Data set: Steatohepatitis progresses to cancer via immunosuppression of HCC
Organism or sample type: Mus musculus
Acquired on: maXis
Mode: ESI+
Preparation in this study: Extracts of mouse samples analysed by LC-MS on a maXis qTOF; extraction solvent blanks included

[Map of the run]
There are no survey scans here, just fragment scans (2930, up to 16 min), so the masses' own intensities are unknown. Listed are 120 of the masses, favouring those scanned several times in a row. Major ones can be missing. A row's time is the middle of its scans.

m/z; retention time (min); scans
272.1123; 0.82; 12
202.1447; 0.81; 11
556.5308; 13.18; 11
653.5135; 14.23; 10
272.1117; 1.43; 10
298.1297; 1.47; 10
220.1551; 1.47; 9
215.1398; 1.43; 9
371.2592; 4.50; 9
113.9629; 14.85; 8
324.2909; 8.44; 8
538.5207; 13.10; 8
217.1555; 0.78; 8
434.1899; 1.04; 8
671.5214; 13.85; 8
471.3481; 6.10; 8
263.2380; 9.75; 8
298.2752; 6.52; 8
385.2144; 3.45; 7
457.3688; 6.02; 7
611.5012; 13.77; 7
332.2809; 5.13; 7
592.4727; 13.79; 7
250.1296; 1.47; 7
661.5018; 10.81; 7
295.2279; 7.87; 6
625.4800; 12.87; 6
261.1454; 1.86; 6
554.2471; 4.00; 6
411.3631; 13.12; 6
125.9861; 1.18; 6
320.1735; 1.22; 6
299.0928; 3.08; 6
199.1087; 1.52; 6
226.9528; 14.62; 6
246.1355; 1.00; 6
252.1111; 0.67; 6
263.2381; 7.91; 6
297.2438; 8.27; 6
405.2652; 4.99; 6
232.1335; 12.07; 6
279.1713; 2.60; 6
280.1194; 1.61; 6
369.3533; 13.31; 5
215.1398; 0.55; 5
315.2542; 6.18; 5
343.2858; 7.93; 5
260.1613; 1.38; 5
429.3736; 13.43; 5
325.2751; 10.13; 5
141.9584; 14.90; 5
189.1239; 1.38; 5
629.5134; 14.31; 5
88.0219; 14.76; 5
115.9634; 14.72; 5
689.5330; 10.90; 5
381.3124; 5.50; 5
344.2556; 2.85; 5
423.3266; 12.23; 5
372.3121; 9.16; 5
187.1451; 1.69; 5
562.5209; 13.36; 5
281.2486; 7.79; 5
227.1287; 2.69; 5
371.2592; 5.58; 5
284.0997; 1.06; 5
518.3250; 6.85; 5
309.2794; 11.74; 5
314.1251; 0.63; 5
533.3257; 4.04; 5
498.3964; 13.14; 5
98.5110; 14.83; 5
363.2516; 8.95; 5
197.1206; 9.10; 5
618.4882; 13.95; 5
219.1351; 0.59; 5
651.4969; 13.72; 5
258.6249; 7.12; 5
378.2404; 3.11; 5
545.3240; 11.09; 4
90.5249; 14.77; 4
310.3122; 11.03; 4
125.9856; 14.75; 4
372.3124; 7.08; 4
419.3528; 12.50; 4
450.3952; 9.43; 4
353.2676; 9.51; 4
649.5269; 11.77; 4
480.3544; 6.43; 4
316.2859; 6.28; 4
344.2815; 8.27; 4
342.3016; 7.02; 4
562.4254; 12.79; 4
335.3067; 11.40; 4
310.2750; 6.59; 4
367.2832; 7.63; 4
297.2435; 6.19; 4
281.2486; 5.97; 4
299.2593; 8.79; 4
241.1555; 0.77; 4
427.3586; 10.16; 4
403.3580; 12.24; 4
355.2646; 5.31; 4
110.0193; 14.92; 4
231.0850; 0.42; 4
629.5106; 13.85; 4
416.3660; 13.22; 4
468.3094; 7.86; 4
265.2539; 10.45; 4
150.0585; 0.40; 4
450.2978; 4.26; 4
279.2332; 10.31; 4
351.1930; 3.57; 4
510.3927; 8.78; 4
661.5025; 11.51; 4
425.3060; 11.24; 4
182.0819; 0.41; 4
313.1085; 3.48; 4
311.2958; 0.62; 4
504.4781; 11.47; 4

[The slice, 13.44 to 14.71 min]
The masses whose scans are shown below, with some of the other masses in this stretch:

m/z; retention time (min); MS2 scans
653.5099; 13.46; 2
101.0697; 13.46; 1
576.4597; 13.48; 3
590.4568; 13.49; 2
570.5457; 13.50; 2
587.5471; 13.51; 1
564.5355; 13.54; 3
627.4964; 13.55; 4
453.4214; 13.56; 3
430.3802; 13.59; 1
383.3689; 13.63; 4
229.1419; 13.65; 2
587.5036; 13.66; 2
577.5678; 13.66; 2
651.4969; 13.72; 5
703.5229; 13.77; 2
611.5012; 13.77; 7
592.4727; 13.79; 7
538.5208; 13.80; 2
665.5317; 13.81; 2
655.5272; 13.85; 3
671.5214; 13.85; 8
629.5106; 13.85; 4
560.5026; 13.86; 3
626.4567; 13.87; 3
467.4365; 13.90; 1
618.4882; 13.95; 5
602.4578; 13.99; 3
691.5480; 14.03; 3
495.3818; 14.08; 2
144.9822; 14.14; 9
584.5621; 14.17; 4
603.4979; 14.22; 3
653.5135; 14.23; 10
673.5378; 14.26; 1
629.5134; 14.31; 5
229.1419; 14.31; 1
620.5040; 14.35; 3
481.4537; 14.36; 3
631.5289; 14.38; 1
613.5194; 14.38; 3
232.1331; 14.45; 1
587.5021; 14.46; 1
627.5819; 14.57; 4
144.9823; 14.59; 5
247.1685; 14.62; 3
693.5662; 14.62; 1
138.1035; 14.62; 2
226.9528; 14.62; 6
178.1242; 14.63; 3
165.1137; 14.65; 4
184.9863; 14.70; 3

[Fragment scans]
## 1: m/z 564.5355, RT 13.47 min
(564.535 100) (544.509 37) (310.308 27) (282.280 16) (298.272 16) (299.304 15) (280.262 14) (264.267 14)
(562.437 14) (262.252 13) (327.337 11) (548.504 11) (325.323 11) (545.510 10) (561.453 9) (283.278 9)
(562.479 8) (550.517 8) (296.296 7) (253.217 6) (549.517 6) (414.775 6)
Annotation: Fragments are those of a ceramide. Mass fits Cer 36:2;O2, C36H69NO3, as [M+H]+. Sum composition; the individual chains are not resolved.
Assigned peaks:
564.535 C36H70NO3+ (precursor)
550.517 C35H68NO3+
548.504 C35H66NO3+
298.272 C18H36NO2+
296.296 C19H38NO+
282.280 C18H36NO+
280.262 C18H34NO+
264.267 C18H34N+
262.252 C18H32N+
253.217 C16H29O2+

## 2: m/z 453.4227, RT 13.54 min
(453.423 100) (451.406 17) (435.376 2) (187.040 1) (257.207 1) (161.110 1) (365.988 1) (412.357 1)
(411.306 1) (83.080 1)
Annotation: Tentative composition C31H53N2+.

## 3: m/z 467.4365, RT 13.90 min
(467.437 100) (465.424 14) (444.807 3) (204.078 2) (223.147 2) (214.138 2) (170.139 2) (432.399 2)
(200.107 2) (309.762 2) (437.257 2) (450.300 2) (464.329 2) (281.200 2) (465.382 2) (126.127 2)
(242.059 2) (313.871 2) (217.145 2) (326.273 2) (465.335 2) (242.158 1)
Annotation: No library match. No confident formula. Neutral losses: H2O + NH3 to 432.399. By mass alone: 126.127 C8H16N+.

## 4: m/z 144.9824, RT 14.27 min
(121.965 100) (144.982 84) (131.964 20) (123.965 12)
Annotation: Likely inorganic or metal-containing ion.

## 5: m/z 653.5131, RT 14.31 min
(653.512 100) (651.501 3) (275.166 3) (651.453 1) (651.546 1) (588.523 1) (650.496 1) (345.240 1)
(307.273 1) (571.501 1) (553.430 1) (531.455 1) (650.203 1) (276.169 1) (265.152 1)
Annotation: Tentative composition C40H70NaO5+. This ion alone may not settle the call.

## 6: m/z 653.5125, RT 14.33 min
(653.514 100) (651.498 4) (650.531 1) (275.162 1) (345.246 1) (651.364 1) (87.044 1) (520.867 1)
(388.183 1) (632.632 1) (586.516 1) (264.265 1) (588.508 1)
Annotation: Tentative composition C40H70NaO5+. This ion alone may not settle the call.

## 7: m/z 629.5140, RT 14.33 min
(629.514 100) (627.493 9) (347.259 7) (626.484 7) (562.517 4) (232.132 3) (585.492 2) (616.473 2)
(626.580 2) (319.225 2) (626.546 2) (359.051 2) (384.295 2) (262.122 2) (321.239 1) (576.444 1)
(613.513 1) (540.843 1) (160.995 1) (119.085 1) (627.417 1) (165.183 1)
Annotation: Tentative composition C38H70NaO5+.

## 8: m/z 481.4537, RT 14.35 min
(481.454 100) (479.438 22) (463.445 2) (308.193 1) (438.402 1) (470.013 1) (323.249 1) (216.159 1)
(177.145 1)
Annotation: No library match. Formula candidates: C33H57N2+, score 0.53. The first would be C33H56N2 as [M+H]+.

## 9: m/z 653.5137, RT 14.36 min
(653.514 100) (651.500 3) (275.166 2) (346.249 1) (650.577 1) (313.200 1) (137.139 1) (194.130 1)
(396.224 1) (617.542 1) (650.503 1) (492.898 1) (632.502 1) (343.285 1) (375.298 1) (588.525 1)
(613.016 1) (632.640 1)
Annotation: Tentative composition C40H70NaO5+. This ion alone may not settle the call.

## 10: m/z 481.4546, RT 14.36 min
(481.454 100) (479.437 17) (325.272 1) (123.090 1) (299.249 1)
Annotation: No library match. Formula candidates: C33H57N2+, score 0.45.

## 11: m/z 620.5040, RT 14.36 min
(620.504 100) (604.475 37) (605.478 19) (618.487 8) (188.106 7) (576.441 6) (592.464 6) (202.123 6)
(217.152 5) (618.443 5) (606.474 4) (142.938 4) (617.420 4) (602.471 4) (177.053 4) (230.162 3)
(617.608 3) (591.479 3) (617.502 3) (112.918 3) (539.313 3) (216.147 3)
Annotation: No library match. Formula candidates: C41H66NO3+, score 0.26.

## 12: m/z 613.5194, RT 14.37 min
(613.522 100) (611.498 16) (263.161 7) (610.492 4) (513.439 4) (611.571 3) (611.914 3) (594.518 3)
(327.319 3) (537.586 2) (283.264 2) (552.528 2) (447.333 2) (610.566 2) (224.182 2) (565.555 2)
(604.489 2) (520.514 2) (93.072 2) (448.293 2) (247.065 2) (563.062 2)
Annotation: Tentative composition C40H69O4+. A better scan would help confirm this.

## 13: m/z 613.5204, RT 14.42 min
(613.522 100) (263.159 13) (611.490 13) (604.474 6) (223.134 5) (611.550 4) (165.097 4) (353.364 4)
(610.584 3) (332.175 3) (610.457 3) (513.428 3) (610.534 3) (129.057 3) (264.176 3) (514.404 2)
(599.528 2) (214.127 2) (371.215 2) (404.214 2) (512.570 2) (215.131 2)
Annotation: Tentative composition C40H69O4+.

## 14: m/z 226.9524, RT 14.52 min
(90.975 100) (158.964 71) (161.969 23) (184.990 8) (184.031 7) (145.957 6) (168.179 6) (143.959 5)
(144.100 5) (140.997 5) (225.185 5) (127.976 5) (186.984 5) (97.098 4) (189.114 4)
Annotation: Likely salt cluster ion.

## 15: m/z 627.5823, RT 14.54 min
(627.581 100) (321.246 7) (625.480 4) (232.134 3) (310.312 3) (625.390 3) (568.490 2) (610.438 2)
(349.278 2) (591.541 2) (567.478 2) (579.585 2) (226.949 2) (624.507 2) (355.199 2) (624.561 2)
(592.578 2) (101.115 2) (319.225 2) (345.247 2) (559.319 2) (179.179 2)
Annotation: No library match. No confident formula.

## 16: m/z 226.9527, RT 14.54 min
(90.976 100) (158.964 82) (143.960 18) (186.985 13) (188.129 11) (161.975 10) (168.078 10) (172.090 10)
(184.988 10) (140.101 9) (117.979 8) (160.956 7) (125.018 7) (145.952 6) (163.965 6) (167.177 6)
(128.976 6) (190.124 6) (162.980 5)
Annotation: Likely salt cluster ion.

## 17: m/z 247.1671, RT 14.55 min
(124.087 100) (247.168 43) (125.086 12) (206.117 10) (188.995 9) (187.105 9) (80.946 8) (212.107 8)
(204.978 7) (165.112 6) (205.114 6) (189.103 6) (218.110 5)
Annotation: Tentative composition C12H19N6+. A better scan would help confirm this.
Assigned peaks:
247.168 C12H19N6+ (precursor)
124.087 C6H10N3+

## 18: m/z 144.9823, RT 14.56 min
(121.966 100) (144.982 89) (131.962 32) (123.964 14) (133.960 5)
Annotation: Likely inorganic or metal-containing ion.

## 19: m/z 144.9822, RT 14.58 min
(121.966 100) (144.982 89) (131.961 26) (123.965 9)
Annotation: Likely inorganic or metal-containing ion.

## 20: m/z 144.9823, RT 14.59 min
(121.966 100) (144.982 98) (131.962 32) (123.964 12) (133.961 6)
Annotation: Likely inorganic or metal-containing ion.

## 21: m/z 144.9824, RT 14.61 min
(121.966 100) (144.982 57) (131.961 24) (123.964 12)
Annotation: Likely inorganic or metal-containing ion.

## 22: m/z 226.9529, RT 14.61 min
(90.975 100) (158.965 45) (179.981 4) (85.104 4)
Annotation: Likely salt cluster ion.

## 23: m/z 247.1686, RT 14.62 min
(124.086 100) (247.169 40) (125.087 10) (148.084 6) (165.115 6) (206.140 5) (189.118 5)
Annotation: Tentative composition C12H19N6+. A better scan would help confirm this.
Assigned peaks:
247.169 C12H19N6+ (precursor)
206.140 C10H16N5+
124.086 C6H10N3+

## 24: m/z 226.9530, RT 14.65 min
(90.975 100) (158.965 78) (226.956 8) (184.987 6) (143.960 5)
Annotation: Likely salt cluster ion.

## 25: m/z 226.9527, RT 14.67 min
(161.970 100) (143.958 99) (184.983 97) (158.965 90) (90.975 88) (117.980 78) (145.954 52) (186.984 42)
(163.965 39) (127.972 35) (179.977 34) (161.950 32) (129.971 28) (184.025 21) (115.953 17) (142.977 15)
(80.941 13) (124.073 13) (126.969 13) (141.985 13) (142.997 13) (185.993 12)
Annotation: Likely salt cluster ion.

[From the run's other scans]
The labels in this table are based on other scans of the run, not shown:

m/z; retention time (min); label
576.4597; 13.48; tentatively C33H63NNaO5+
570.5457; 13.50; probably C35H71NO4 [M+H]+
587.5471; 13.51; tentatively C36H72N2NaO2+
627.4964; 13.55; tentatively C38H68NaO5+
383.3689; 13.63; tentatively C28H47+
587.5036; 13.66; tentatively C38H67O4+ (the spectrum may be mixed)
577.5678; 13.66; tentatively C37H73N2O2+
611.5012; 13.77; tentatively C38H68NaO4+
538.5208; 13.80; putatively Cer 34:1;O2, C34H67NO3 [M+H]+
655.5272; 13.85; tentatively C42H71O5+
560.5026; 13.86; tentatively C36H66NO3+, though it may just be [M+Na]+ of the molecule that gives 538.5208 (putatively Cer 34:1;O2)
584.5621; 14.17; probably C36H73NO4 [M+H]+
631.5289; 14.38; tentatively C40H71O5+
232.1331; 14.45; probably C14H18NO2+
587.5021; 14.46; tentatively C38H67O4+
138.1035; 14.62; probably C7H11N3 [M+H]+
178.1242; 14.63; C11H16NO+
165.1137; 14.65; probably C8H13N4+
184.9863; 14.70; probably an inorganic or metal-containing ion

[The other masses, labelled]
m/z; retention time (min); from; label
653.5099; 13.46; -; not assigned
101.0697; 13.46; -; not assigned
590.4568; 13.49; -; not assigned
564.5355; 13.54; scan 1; Cer 36:2;O2, C36H69NO3 [M+H]+
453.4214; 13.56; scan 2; tentatively C31H53N2+
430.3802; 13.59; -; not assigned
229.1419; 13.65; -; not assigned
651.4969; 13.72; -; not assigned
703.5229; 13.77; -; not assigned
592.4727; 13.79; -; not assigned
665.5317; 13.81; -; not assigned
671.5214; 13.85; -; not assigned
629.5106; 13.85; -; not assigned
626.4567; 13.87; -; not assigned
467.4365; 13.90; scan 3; not assigned
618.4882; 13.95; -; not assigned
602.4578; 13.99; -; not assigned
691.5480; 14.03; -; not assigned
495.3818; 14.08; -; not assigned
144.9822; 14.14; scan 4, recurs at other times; probably an inorganic or metal-containing ion (perhaps background, or a peak's tail)
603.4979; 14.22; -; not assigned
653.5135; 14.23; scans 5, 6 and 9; tentatively C40H70NaO5+
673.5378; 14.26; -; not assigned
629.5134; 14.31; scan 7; tentatively C38H70NaO5+
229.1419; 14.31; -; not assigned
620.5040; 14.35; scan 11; not assigned
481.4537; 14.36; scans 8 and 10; not assigned
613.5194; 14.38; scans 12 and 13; tentatively C40H69O4+
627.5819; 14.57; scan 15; not assigned
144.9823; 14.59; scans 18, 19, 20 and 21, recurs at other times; probably an inorganic or metal-containing ion (perhaps background, or a peak's tail)
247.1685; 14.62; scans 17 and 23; tentatively C12H19N6+
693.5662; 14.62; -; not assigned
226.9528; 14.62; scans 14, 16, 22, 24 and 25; probably a salt cluster ion